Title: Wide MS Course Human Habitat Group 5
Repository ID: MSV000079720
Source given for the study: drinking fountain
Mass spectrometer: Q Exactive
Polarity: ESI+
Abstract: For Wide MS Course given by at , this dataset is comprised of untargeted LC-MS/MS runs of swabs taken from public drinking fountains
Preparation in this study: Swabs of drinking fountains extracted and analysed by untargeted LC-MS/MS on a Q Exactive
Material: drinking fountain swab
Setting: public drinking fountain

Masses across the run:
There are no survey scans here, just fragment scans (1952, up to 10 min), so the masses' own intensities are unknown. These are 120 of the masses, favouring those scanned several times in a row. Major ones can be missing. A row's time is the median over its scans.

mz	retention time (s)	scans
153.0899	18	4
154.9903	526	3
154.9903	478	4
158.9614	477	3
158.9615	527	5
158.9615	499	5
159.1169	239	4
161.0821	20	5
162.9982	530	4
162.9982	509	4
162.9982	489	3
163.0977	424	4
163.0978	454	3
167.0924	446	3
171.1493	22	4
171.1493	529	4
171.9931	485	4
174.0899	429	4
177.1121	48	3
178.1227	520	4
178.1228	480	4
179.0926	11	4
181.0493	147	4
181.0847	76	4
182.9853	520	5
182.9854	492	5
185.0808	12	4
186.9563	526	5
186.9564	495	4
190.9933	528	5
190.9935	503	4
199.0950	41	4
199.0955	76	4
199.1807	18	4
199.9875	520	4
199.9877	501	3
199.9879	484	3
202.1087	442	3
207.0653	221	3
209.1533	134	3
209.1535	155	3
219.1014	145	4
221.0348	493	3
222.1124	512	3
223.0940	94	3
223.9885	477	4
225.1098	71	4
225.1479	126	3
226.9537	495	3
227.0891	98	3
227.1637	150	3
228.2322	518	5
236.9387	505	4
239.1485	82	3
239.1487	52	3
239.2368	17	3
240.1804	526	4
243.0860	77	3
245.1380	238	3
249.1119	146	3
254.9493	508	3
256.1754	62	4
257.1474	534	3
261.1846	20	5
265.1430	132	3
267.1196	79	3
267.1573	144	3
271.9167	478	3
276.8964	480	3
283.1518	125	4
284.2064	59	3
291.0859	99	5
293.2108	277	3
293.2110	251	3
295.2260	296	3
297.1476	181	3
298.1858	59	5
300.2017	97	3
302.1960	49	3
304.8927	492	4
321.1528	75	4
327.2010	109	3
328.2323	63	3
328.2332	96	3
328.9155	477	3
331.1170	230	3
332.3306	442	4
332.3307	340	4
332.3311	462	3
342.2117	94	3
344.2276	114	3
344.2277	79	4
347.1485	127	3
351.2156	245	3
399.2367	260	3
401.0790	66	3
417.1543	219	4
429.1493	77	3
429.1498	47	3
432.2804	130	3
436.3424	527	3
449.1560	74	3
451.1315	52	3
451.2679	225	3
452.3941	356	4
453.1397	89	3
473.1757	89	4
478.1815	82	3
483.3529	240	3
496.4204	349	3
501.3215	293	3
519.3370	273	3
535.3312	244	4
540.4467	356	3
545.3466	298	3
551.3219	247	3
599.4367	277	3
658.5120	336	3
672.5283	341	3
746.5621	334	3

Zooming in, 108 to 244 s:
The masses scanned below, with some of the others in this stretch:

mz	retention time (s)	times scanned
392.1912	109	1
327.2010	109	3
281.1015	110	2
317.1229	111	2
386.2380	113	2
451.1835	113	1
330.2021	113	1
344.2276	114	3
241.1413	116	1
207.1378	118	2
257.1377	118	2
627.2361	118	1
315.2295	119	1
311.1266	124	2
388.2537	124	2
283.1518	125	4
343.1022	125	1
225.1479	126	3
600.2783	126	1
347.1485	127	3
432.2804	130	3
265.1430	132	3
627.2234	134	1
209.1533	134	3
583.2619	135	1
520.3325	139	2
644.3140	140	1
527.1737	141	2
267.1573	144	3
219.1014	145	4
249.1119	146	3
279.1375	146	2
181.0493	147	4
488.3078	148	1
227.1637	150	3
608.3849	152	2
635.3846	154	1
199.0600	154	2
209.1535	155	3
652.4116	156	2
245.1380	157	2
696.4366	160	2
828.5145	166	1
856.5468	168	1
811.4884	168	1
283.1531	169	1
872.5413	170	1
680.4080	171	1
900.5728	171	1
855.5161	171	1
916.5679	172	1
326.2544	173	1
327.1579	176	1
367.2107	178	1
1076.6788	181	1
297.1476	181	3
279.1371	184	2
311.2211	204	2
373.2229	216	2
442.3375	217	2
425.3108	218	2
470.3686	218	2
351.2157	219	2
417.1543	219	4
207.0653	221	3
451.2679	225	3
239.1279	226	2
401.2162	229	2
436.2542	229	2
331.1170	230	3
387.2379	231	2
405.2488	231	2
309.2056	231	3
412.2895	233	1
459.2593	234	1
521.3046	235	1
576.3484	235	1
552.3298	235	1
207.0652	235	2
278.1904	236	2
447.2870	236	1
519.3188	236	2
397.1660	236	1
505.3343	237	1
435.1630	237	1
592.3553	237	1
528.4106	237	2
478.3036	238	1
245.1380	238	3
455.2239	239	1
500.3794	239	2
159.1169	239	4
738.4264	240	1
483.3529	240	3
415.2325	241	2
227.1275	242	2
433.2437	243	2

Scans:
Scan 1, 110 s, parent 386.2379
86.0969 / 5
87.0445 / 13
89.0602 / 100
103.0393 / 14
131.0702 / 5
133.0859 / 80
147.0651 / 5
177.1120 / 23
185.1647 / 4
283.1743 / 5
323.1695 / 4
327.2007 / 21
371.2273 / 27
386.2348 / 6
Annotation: Ion C16H36NO9+, likely [M+NH4]+ of C16H32O9; structure open. This scan alone may not settle the call.
Structure candidates for C16H32O9 [M+NH4]+, most likely first: CCOC(=O)COCCOCCOCCOCCOCCOCCO 0.11; other 0.89
Assigned peaks: 386.2348 precursor; 327.2007 C14H31O8+ (C2H5NO lost); 323.1695 C14H27O8+; 283.1743 C12H27O7+; 147.0651 C6H11O4+; 131.0702 C6H11O3+; 103.0393 C4H7O3+; 89.0602 C4H9O2+; 87.0445 C4H7O2+

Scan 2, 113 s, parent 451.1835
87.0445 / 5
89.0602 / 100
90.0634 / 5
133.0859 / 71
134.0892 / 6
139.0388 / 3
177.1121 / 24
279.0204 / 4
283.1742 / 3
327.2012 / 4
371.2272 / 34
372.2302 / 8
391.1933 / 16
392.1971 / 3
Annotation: [M+H]+ of C16H34O12S; best candidate, uncertain: O=S(=O)(O)OCCOCCOCCOCCOCCOCCOCCOCCO. Likely class: Organic sulfuric acids and derivatives.
Structure candidates for C16H34O12S [M+H]+, most likely first: O=S(=O)(O)OCCOCCOCCOCCOCCOCCOCCOCCO 0.51; other 0.49
Assigned peaks: 371.2272 C16H35O9+ (SO3 lost); 89.0602 C4H9O2+; 87.0445 C4H7O2+

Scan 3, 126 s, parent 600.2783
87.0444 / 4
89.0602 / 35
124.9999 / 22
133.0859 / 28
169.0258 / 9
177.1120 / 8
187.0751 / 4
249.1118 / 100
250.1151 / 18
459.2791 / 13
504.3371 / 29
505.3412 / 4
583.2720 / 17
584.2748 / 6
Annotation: Fragments with one fitting formula: 89.0602 C4H9O2+. Formula: undetermined. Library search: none.

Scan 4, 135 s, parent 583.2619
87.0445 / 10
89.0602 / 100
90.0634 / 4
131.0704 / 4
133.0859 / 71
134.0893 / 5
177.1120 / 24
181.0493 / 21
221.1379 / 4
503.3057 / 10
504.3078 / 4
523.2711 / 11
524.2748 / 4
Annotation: [M+H]+ of C22H46O15S; best candidate, uncertain: O=S(=O)(O)OCCOCCOCCOCCOCCOCCOCCOCCOCCOCCOCCO. Likely class: Organic sulfuric acids and derivatives.
Structure candidates for C22H46O15S [M+H]+, most likely first: O=S(=O)(O)OCCOCCOCCOCCOCCOCCOCCOCCOCCOCCOCCO 0.50; other 0.50
Assigned peaks: 503.3057 C22H47O12+ (SO3 lost); 221.1379 C10H21O5+; 181.0493 C9H9O4+; 89.0602 C4H9O2+; 87.0445 C4H7O2+

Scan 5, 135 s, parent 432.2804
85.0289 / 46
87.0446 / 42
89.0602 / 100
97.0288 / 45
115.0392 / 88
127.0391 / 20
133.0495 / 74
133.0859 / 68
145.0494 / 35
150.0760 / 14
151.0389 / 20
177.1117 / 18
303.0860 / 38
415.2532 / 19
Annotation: [M+NH4]+ of C18H38O10; best candidate, uncertain: Nonaethylene glycol, OCCOCCOCCOCCOCCOCCOCCOCCOCCO.
Structure candidates for C18H38O10 [M+NH4]+, most likely first: Nonaethylene glycol, OCCOCCOCCOCCOCCOCCOCCOCCOCCO 0.69; other 0.31
Assigned peaks: 415.2532 C18H39O10+ (NH3 lost); 151.0389 C8H7O3+; 150.0760 C5H12NO4+; 145.0494 C6H9O4+; 133.0495 C5H9O4+; 127.0391 C6H7O3+; 115.0392 C5H7O3+; 97.0288 C5H5O2+; 89.0602 C4H9O2+; 87.0446 C4H7O2+; 85.0289 C4H5O2+

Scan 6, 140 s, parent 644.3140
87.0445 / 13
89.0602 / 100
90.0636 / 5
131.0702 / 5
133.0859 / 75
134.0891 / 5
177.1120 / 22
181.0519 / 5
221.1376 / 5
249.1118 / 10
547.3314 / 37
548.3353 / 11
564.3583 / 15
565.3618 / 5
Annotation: [M+NH4]+ of C24H50O16S; best candidate, uncertain: O=S(=O)(O)OCCOCCOCCOCCOCCOCCOCCOCCOCCOCCOCCOCCO.
Structure candidates for C24H50O16S [M+NH4]+, most likely first: O=S(=O)(O)OCCOCCOCCOCCOCCOCCOCCOCCOCCOCCOCCOCCO 0.63; other 0.37
Assigned peaks: 547.3314 C24H51O13+ (H3NO3S lost); 249.1118 C14H17O4+; 221.1376 C10H21O5+; 131.0702 C6H11O3+; 89.0602 C4H9O2+; 87.0445 C4H7O2+

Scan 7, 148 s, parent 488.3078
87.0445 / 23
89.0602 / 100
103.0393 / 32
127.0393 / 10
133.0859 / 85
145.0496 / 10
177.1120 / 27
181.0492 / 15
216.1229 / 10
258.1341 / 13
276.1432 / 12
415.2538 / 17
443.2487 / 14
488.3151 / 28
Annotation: Fragments with one fitting formula: 145.0496 C6H9O4+, 127.0393 C6H7O3+, 103.0393 C4H7O3+, 89.0602 C4H9O2+, 87.0445 C4H7O2+. Candidate ion formulas, none certain: C21H46NO11+ 0.13. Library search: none.

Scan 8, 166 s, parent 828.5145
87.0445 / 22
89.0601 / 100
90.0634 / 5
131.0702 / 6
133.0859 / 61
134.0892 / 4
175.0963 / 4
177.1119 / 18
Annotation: [M+NH4]+ of C36H74O19, probably OCCOCCOCCOCCOCCOCCOCCOCCOCCOCCOCCOCCOCCOCCOCCOCCOCCOCCO. Likely class: Organooxygen compounds.
Structure candidates for C36H74O19 [M+NH4]+, most likely first: OCCOCCOCCOCCOCCOCCOCCOCCOCCOCCOCCOCCOCCOCCOCCOCCOCCOCCO 0.70; other 0.30
Assigned peaks: 131.0702 C6H11O3+; 89.0601 C4H9O2+; 87.0445 C4H7O2+

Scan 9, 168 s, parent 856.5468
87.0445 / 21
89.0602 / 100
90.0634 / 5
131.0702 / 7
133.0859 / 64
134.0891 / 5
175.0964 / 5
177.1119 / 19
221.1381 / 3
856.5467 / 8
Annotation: Best ion formula, uncertain: C38H82NO19+. Likely class: Organooxygen compounds.
Structure candidates for C38H78O19 [M+NH4]+, most likely first: CCC(CO)(COCCOCCOCCOCCOCCOCCOCCOCCO)COCCOCCOCCOCCOCCOCCOCCOCCO (in silico) 0.08; OCCOCCOCCOCCOCCOCCOCCOCCOCCCCOCCOCCOCCOCCOCCOCCOCCOCCOCCO 0.04; other 0.88
Assigned peaks: 856.5467 precursor; 175.0964 C8H15O4+; 131.0702 C6H11O3+; 89.0602 C4H9O2+; 87.0445 C4H7O2+

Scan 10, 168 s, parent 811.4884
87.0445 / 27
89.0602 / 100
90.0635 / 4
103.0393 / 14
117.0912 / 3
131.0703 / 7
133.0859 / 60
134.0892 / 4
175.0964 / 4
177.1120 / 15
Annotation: Elutes with scan 8, and together they fit one molecule, C36H74O19, as [M+NH4]+ there and [M+H]+ here. That would make the ion C36H75O19+.
Assigned peaks: 175.0964 C8H15O4+; 131.0703 C6H11O3+; 103.0393 C4H7O3+; 89.0602 C4H9O2+; 87.0445 C4H7O2+

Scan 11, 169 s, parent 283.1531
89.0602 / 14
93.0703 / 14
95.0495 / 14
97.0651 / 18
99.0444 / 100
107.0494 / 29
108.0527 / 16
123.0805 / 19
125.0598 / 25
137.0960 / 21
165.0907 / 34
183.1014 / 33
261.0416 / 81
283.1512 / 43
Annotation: Mass differences fit C6H10O4 to 137.0960. Fragments with one fitting formula: 137.0960 C9H13O+, 125.0598 C7H9O2+, 123.0805 C8H11O+, 107.0494 C7H7O+, 99.0444 C5H7O2+, 97.0651 C6H9O+, 95.0495 C6H7O+, 93.0703 C7H9+, 89.0602 C4H9O2+. Formula: undetermined. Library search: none.

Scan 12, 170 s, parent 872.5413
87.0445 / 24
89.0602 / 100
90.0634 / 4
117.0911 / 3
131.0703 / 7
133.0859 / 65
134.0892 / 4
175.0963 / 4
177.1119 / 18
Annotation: [M+NH4]+ of C38H78O20, probably OCCOCCOCCOCCOCCOCCOCCOCCOCCOCCOCCOCCOCCOCCOCCOCCOCCOCCOCCO.
Structure candidates for C38H78O20 [M+NH4]+, most likely first: OCCOCCOCCOCCOCCOCCOCCOCCOCCOCCOCCOCCOCCOCCOCCOCCOCCOCCOCCO 0.73; other 0.27
Assigned peaks: 175.0963 C8H15O4+; 131.0703 C6H11O3+; 89.0602 C4H9O2+; 87.0445 C4H7O2+

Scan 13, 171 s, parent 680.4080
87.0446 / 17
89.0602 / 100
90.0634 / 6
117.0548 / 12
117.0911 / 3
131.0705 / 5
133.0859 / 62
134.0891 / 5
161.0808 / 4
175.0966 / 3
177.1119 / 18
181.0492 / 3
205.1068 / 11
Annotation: Ion C29H62NO16+, likely [M+NH4]+ of C29H58O16; structure open. Likely class: Carboxylic acids and derivatives.
Structure candidates for C29H58O16 [M+NH4]+, most likely first: O=C(O)CCOCCOCCOCCOCCOCCOCCOCCOCCOCCOCCOCCOCCOCCO 0.21; COC(=O)COCCOCCOCCOCCOCCOCCOCCOCCOCCOCCOCCOCCOCCO 0.11; O=COCCOCCOCCOCCOCCOCCOCCOCCOCCOCCOCCOCCOCCOCCO (in silico) 0.04; other 0.64
Assigned peaks: 205.1068 C9H17O5+; 131.0705 C6H11O3+; 117.0548 C5H9O3+; 89.0602 C4H9O2+; 87.0446 C4H7O2+

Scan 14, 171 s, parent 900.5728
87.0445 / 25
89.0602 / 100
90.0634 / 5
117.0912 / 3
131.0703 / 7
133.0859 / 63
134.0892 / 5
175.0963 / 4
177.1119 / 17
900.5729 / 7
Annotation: Best ion formula, uncertain: C40H86NO20+.
Assigned peaks: 900.5729 precursor; 175.0963 C8H15O4+; 131.0703 C6H11O3+; 89.0602 C4H9O2+; 87.0445 C4H7O2+

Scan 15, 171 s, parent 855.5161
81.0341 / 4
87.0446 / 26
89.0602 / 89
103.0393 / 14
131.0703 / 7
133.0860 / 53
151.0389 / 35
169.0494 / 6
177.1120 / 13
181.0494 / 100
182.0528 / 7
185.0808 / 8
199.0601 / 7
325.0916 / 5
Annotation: Elutes with scan 12, and the two masses fit one molecule, C38H78O20, as [M+NH4]+ there and [M+H]+ here. The ion is then C38H79O20+.
Assigned peaks: 325.0916 C15H17O8+; 199.0601 C9H11O5+; 185.0808 C9H13O4+; 181.0494 C9H9O4+; 169.0494 C8H9O4+; 151.0389 C8H7O3+; 131.0703 C6H11O3+; 103.0393 C4H7O3+; 89.0602 C4H9O2+; 87.0446 C4H7O2+; 81.0341 C5H5O+

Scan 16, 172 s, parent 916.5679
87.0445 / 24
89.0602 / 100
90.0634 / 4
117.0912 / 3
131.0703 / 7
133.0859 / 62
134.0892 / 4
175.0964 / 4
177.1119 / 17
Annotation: [M+NH4]+ of C40H82O21, probably OCCOCCOCCOCCOCCOCCOCCOCCOCCOCCOCCOCCOCCOCCOCCOCCOCCOCCOCCOCCO.
Structure candidates for C40H82O21 [M+NH4]+, most likely first: OCCOCCOCCOCCOCCOCCOCCOCCOCCOCCOCCOCCOCCOCCOCCOCCOCCOCCOCCOCCO 0.77; other 0.23
Assigned peaks: 175.0964 C8H15O4+; 131.0703 C6H11O3+; 89.0602 C4H9O2+; 87.0445 C4H7O2+

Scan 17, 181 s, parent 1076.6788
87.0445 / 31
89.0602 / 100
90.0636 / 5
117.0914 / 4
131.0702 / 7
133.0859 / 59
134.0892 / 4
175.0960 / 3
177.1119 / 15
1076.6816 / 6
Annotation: Best ion formula, uncertain: C48H102NO24+.
Structure candidates for C48H98O24 [M+NH4]+, most likely first: OCCOCCOCCOCCOCCOCCOCCOCCOCCOCCOCCOCCCCOCCOCCOCCOCCOCCOCCOCCOCCOCCOCCOCCO 0.15; CCC(COCCOCCOCCOCCOCCOCCOCCO)(COCCOCCOCCOCCOCCOCCOCCO)COCCOCCOCCOCCOCCOCCOCCO (in silico) 0.06; other 0.79
Assigned peaks: 1076.6816 precursor; 131.0702 C6H11O3+; 89.0602 C4H9O2+; 87.0445 C4H7O2+

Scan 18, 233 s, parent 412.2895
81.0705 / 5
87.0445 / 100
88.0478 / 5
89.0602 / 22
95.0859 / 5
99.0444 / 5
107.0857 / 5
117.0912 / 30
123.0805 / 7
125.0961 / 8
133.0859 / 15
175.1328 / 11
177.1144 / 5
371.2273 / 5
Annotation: Ion C19H42NO8+, likely [M+NH4]+ of C19H38O8; structure open.
Assigned peaks: 175.1328 C9H19O3+; 125.0961 C8H13O+; 123.0805 C8H11O+; 117.0912 C6H13O2+; 107.0857 C8H11+; 99.0444 C5H7O2+; 95.0859 C7H11+; 89.0602 C4H9O2+; 87.0445 C4H7O2+; 81.0705 C6H9+

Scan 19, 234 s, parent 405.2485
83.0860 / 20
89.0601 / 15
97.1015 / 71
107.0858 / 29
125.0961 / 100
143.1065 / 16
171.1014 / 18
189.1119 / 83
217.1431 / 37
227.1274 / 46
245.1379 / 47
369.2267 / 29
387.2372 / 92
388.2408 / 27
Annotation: Best ion formula, uncertain: C20H37O8+.
Assigned peaks: 387.2372 C20H35O7+ (H2O lost); 369.2267 C20H33O6+ (2 H2O lost); 245.1379 C12H21O5+; 227.1274 C12H19O4+; 217.1431 C11H21O4+; 189.1119 C9H17O4+; 171.1014 C9H15O3+; 143.1065 C8H15O2+; 125.0961 C8H13O+; 107.0858 C8H11+; 97.1015 C7H13+; 89.0601 C4H9O2+; 83.0860 C6H11+

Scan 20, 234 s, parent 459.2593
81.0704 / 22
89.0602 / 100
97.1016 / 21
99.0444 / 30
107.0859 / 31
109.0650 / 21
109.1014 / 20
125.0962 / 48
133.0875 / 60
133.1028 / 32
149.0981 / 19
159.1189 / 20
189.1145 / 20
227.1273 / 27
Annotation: Best ion formula, uncertain: C23H39O9+. This scan alone may not settle the call.
Assigned peaks: 227.1273 C12H19O4+; 125.0962 C8H13O+; 109.1014 C8H13+; 109.0650 C7H9O+; 107.0859 C8H11+; 99.0444 C5H7O2+; 97.1016 C7H13+; 89.0602 C4H9O2+; 81.0704 C6H9+

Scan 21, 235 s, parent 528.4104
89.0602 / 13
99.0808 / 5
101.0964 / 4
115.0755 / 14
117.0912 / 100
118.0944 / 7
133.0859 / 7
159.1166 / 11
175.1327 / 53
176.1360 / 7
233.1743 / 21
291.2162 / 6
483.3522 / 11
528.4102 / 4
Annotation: Ion C26H58NO9+, likely [M+NH4]+ of C26H54O9; structure open.
Structure candidates for C26H54O9 [M+NH4]+, most likely first: CCOCC(C)OCC(C)OCC(C)OCC(C)OCC(C)OCC(C)OCC(C)OCC(C)O 0.24; CCOC(C)COC(C)COC(C)COC(C)COC(C)COC(C)COC(C)COC(C)CO 0.15; other 0.61
Assigned peaks: 528.4102 precursor; 483.3522 C24H51O9+ (C2H7N lost); 233.1743 C12H25O4+; 175.1327 C9H19O3+; 159.1166 C12H15+; 117.0912 C6H13O2+; 115.0755 C6H11O2+; 101.0964 C6H13O+; 99.0808 C6H11O+; 89.0602 C4H9O2+

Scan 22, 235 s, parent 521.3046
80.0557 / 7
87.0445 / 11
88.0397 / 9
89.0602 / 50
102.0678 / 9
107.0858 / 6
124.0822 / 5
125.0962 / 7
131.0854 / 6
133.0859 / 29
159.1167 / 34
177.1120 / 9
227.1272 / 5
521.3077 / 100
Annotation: Fragments with one fitting formula: 159.1167 C12H15+, 131.0854 C10H11+, 125.0962 C8H13O+, 107.0858 C8H11+, 89.0602 C4H9O2+, 88.0397 C3H6NO2+, 87.0445 C4H7O2+. Formula: undetermined. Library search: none.

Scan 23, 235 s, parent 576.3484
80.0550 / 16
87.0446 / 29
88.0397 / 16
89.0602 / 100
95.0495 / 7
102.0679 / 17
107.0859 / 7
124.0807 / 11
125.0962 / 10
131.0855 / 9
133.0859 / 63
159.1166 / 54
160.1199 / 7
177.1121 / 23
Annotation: Fragments with one fitting formula: 159.1166 C12H15+, 131.0855 C10H11+, 125.0962 C8H13O+, 107.0859 C8H11+, 95.0495 C6H7O+, 89.0602 C4H9O2+, 88.0397 C3H6NO2+, 87.0446 C4H7O2+. Formula: undetermined. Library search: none.

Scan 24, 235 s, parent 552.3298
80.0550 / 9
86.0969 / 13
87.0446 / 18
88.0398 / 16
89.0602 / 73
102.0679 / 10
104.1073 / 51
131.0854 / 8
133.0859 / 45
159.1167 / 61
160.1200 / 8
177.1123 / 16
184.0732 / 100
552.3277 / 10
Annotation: Tentatively the lipid PC 18:1;O (C26H50NO9P, [M+H]+). This scan alone may not settle the call.
Assigned peaks: 552.3277 precursor; 184.0732 C5H15NO4P+; 159.1167 C12H15+; 131.0854 C10H11+; 104.1073 C5H14NO+; 89.0602 C4H9O2+; 88.0398 C3H6NO2+; 87.0446 C4H7O2+; 86.0969 C5H12N+

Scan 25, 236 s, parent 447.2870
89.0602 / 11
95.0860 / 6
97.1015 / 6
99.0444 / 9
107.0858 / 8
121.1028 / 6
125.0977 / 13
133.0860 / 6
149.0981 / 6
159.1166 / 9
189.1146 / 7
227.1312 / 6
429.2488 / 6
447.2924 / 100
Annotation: Fragments with one fitting formula: 159.1166 C12H15+, 107.0858 C8H11+, 99.0444 C5H7O2+, 97.1015 C7H13+, 95.0860 C7H11+, 89.0602 C4H9O2+. Formula: undetermined. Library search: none.

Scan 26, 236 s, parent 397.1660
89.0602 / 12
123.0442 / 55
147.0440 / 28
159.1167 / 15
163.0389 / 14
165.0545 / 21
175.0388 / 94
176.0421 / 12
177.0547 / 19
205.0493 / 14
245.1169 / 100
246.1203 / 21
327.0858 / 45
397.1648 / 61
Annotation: Best ion formula, uncertain: C23H25O6+.
Assigned peaks: 397.1648 precursor; 327.0858 C18H15O6+ (C5H10 lost); 245.1169 C15H17O3+; 205.0493 C11H9O4+; 177.0547 C10H9O3+; 175.0388 C10H7O3+; 165.0545 C9H9O3+; 163.0389 C9H7O3+; 159.1167 C12H15+; 147.0440 C9H7O2+; 123.0442 C7H7O2+

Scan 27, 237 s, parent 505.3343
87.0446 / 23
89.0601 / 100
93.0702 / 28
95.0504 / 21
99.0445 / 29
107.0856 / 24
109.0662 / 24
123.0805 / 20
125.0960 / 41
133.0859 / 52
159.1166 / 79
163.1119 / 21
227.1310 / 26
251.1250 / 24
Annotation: Likely PPG (8), CC(O)COC(C)COC(C)COC(C)COC(C)COC(C)COC(C)COC(C)CO or a close isomer (C24H50O9, [M+Na]+). Another ion of the same compound would help confirm this.
Assigned peaks: 163.1119 C11H15O+; 159.1166 C12H15+; 125.0960 C8H13O+; 123.0805 C8H11O+; 107.0856 C8H11+; 99.0445 C5H7O2+; 93.0702 C7H9+; 89.0601 C4H9O2+; 87.0446 C4H7O2+

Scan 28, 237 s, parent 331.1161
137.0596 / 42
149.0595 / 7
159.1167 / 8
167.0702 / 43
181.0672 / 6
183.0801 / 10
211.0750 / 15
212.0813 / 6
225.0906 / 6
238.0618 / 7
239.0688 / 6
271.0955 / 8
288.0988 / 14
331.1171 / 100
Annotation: Ion C18H19O6+, likely [M+H]+ of C18H18O6; structure open.
Assigned peaks: 331.1171 precursor; 288.0988 C16H16O5+•; 271.0955 C16H15O4+ (C2H4O2 lost); 238.0618 C15H10O3+•; 225.0906 C15H13O2+; 211.0750 C14H11O2+; 183.0801 C13H11O+; 167.0702 C9H11O3+; 159.1167 C12H15+; 149.0595 C9H9O2+; 137.0596 C8H9O2+

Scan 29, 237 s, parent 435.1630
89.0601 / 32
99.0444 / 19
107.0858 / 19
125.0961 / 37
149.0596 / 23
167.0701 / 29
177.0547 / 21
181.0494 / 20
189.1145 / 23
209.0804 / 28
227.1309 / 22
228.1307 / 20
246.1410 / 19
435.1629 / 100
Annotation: Best ion formula, uncertain: C22H27O9+. Another ion of the same compound would help confirm this.
Assigned peaks: 435.1629 precursor; 246.1410 C19H18+•; 209.0804 C11H13O4+; 181.0494 C9H9O4+; 177.0547 C10H9O3+; 167.0701 C9H11O3+; 149.0596 C9H9O2+; 125.0961 C8H13O+; 107.0858 C8H11+; 99.0444 C5H7O2+; 89.0601 C4H9O2+

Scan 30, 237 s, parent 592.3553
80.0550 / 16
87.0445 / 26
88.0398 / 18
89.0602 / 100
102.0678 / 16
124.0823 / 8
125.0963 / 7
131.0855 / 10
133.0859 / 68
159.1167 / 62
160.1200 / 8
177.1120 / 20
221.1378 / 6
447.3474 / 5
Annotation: Fragments with one fitting formula: 159.1167 C12H15+, 131.0855 C10H11+, 125.0963 C8H13O+, 89.0602 C4H9O2+, 88.0398 C3H6NO2+, 87.0445 C4H7O2+. Formula: undetermined. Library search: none.

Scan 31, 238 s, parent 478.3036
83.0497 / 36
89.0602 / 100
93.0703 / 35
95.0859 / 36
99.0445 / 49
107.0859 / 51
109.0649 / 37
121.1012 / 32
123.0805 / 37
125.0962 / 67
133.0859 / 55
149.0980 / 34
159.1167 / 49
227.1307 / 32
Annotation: Fragments with one fitting formula: 159.1167 C12H15+, 125.0962 C8H13O+, 123.0805 C8H11O+, 121.1012 C9H13+, 109.0649 C7H9O+, 107.0859 C8H11+, 99.0445 C5H7O2+, 95.0859 C7H11+, 93.0703 C7H9+, 89.0602 C4H9O2+, 83.0497 C5H7O+. Formula: undetermined. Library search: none.

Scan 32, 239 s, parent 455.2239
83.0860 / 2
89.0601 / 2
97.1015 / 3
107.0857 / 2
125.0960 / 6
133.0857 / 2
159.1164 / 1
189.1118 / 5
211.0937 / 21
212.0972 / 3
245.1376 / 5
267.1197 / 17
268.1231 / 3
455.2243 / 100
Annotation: Best ion formula, uncertain: C21H36NaO9+.
Assigned peaks: 455.2243 precursor; 267.1197 C12H20NaO5+; 245.1376 C12H21O5+; 211.0937 C9H16NaO4+; 189.1118 C9H17O4+; 159.1164 C12H15+; 125.0960 C8H13O+; 107.0857 C8H11+; 97.1015 C7H13+; 89.0601 C4H9O2+; 83.0860 C6H11+

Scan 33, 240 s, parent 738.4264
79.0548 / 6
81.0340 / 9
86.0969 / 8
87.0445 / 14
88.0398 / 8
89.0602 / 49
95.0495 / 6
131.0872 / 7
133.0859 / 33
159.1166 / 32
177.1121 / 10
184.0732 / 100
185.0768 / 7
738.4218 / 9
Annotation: Fragments with one fitting formula: 159.1166 C12H15+, 95.0495 C6H7O+, 89.0602 C4H9O2+, 88.0398 C3H6NO2+, 87.0445 C4H7O2+, 86.0969 C5H12N+, 81.0340 C5H5O+, 79.0548 C6H7+. Formula: undetermined. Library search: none.

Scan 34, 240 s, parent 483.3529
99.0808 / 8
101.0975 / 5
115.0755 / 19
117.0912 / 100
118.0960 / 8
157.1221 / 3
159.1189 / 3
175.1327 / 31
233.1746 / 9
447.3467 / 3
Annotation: Elutes with scan 27, and together they fit one molecule, C24H50O9, as [M+Na]+ there and [M+H]+ here. [M+H]+ of C24H50O9; best candidate, uncertain: PPG (8), CC(O)COC(C)COC(C)COC(C)COC(C)COC(C)COC(C)COC(C)CO. Likely class: Organooxygen compounds.
Structure candidates for C24H50O9 [M+H]+, most likely first: PPG (8), CC(O)COC(C)COC(C)COC(C)COC(C)COC(C)COC(C)COC(C)CO 0.62; CC(O)COC(C)COC(C)COC(C)COCC(C)OCC(C)OCC(C)OCC(C)O 0.06; OCCCOCCCOCCCOCCCOCCCOCCCOCCCOCCCO 0.06; other 0.26
Assigned peaks: 233.1746 C12H25O4+; 175.1327 C9H19O3+; 117.0912 C6H13O2+; 115.0755 C6H11O2+; 99.0808 C6H11O+

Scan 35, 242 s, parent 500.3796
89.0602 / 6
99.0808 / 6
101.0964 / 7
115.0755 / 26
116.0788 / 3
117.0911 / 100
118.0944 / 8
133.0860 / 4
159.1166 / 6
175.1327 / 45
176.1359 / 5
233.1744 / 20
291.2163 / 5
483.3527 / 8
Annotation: Comes out with scan 27, and the two masses fit one molecule, C24H50O9, as [M+Na]+ there and [M+NH4]+ here. [M+NH4]+ of C24H50O9, probably PPG (8), CC(O)COC(C)COC(C)COC(C)COC(C)COC(C)COC(C)COC(C)CO. Likely class: Organooxygen compounds.
Structure candidates for C24H50O9 [M+NH4]+, most likely first: PPG (8), CC(O)COC(C)COC(C)COC(C)COC(C)COC(C)COC(C)COC(C)CO 0.75; OCCCOCCCOCCCOCCCOCCCOCCCOCCCOCCCO 0.05; CC(O)COC(C)COC(C)COC(C)COCC(C)OCC(C)OCC(C)OCC(C)O 0.04; other 0.16
Assigned peaks: 483.3527 C24H51O9+ (NH3 lost); 233.1744 C12H25O4+; 175.1327 C9H19O3+; 159.1166 C12H15+; 117.0911 C6H13O2+; 115.0755 C6H11O2+; 101.0964 C6H13O+; 99.0808 C6H11O+; 89.0602 C4H9O2+

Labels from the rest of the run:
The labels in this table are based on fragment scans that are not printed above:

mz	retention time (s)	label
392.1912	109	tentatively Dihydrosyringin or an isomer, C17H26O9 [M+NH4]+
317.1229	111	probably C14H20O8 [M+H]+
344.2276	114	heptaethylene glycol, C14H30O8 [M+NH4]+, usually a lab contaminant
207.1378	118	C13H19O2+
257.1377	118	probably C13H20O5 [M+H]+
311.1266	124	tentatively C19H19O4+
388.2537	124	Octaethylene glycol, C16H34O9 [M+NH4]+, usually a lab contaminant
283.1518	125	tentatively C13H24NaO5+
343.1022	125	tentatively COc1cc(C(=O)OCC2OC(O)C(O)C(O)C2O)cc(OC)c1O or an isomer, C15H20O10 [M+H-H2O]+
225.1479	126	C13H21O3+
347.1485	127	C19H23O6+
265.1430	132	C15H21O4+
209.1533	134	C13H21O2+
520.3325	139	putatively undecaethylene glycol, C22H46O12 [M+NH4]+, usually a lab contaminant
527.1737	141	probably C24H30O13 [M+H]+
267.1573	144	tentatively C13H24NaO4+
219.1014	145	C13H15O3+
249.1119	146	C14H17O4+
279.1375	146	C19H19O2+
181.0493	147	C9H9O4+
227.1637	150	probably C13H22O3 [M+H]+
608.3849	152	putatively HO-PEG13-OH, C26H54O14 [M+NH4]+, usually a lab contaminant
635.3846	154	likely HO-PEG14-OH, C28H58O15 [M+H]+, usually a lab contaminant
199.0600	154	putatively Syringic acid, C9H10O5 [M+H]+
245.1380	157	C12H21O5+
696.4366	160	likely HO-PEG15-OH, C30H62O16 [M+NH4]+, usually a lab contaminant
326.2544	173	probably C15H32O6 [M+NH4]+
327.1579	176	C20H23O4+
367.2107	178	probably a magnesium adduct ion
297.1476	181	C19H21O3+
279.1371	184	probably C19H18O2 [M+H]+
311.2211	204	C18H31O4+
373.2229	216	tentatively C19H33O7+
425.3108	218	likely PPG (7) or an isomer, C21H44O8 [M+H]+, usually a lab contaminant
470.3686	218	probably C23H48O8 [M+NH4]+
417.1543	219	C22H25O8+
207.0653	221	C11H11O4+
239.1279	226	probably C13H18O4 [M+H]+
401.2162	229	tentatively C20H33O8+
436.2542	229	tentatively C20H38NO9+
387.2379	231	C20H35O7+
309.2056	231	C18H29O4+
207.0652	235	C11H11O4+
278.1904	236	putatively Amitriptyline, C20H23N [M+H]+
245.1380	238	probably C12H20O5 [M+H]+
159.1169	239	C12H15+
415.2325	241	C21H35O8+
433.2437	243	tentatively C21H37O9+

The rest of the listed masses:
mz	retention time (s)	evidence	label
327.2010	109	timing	probably [M+H]+ of the molecule that gives 344.2276 (heptaethylene glycol), usually a lab contaminant
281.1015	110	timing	probably [M+H-2H2O]+ of the molecule that gives 317.1229 (C14H20O8)
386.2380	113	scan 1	probably C16H32O9 [M+NH4]+, in a PEG-type series, so probably a contaminant
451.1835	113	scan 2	tentatively O=S(=O)(O)OCCOCCOCCOCCOCCOCCOCCOCCO, C16H34O12S [M+H]+, usually a lab contaminant
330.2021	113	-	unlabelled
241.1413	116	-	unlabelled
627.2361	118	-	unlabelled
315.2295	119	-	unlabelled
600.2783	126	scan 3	unlabelled
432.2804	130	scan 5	tentatively Nonaethylene glycol, C18H38O10 [M+NH4]+, usually a lab contaminant
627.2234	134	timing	probably [M+2Na-H]+ of the molecule that gives 583.2619 (tentatively O=S(=O)(O)OCCOCCOCCOCCOCCOCCOCCOCCOCCOCCOCCO), usually a lab contaminant
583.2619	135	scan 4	tentatively O=S(=O)(O)OCCOCCOCCOCCOCCOCCOCCOCCOCCOCCOCCO, C22H46O15S [M+H]+, usually a lab contaminant
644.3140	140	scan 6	tentatively O=S(=O)(O)OCCOCCOCCOCCOCCOCCOCCOCCOCCOCCOCCOCCO, C24H50O16S [M+NH4]+, usually a lab contaminant
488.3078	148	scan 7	unlabelled
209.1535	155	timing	probably [M+H-H2O]+ of the molecule that gives 227.1637 (C13H22O3)
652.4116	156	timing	probably [M+NH4]+ of the molecule that gives 635.3846 (likely HO-PEG14-OH), usually a lab contaminant
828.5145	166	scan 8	likely OCCOCCOCCOCCOCCOCCOCCOCCOCCOCCOCCOCCOCCOCCOCCOCCOCCOCCO, C36H74O19 [M+NH4]+, usually a lab contaminant
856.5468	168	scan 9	tentatively C38H82NO19+, in a PEG-type series, so probably a contaminant
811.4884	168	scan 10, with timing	probably [M+H]+ of the molecule that gives 828.5145 (C36H74O19), usually a lab contaminant
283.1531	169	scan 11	unlabelled
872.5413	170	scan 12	likely OCCOCCOCCOCCOCCOCCOCCOCCOCCOCCOCCOCCOCCOCCOCCOCCOCCOCCOCCO, C38H78O20 [M+NH4]+, usually a lab contaminant
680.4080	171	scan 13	probably C29H58O16 [M+NH4]+, in a PEG-type series, so probably a contaminant
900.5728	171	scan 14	tentatively C40H86NO20+, in a PEG-type series, so probably a contaminant
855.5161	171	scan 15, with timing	probably [M+H]+ of the molecule that gives 872.5413 (C38H78O20), usually a lab contaminant
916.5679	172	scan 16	likely OCCOCCOCCOCCOCCOCCOCCOCCOCCOCCOCCOCCOCCOCCOCCOCCOCCOCCOCCOCCO, C40H82O21 [M+NH4]+, usually a lab contaminant
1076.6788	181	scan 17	tentatively C48H102NO24+
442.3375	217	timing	probably [M+NH4]+ of the molecule that gives 425.3108 (likely PPG (7) or an isomer), usually a lab contaminant
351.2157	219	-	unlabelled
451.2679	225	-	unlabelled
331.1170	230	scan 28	probably C18H18O6 [M+H]+
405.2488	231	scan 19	tentatively C20H37O8+
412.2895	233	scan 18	probably C19H38O8 [M+NH4]+
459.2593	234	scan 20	tentatively C23H39O9+
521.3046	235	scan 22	unlabelled
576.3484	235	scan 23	unlabelled
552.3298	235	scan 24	tentatively PC 18:1;O, C26H50NO9P [M+H]+
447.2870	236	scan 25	unlabelled
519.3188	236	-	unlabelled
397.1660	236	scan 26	tentatively C23H25O6+
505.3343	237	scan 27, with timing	probably [M+Na]+ of the molecule that gives 500.3794 (likely PPG (8)), usually a lab contaminant
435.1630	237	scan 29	tentatively C22H27O9+
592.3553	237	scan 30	unlabelled
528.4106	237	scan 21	probably C26H54O9 [M+NH4]+
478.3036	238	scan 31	unlabelled
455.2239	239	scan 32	tentatively C21H36NaO9+
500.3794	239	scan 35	likely PPG (8), C24H50O9 [M+NH4]+, usually a lab contaminant
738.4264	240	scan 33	unlabelled
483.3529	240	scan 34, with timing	probably [M+H]+ of the molecule that gives 500.3794 (likely PPG (8)), usually a lab contaminant
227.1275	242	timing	probably [M+H-H2O]+ of the molecule that gives 245.1380 (C12H20O5)

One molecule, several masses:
- At 111 s, 2 masses probably come from one molecule, C14H20O8: 317.1229 [M+H]+ and 281.1015 [M+H-2H2O]+.
- At 114 s, 2 masses probably come from one molecule, heptaethylene glycol (C14H30O8), usually a lab contaminant: 344.2276 [M+NH4]+ and 327.2010 [M+H]+.
- At 135 s, 2 masses probably come from one molecule, tentatively O=S(=O)(O)OCCOCCOCCOCCOCCOCCOCCOCCOCCOCCOCCO (C22H46O15S), usually a lab contaminant: 583.2619 [M+H]+ and 627.2234 [M+2Na-H]+.
- At 150 s, 2 masses probably come from one molecule, C13H22O3: 227.1637 [M+H]+ and 209.1535 [M+H-H2O]+.
- At 154 s, 2 masses probably come from one molecule, likely HO-PEG14-OH (C28H58O15), usually a lab contaminant: 635.3846 [M+H]+ and 652.4116 [M+NH4]+.
- At 166 s, 2 masses probably come from one molecule, likely OCCOCCOCCOCCOCCOCCOCCOCCOCCOCCOCCOCCOCCOCCOCCOCCOCCOCCO (C36H74O19), usually a lab contaminant: 828.5145 [M+NH4]+ and 811.4884 [M+H]+.
- At 170 s, 2 masses probably come from one molecule, likely OCCOCCOCCOCCOCCOCCOCCOCCOCCOCCOCCOCCOCCOCCOCCOCCOCCOCCOCCO (C38H78O20), usually a lab contaminant: 872.5413 [M+NH4]+ and 855.5161 [M+H]+.
- At 218 s, 2 masses probably come from one molecule, likely PPG (7) or an isomer (C21H44O8), usually a lab contaminant: 425.3108 [M+H]+ and 442.3375 [M+NH4]+.
- At 238 s, 2 masses probably come from one molecule, C12H20O5: 245.1380 [M+H]+ and 227.1275 [M+H-H2O]+.
- At 239 s, 3 masses probably come from one molecule, likely PPG (8) (C24H50O9), usually a lab contaminant: 500.3794 [M+NH4]+, 483.3529 [M+H]+ and 505.3343 [M+Na]+.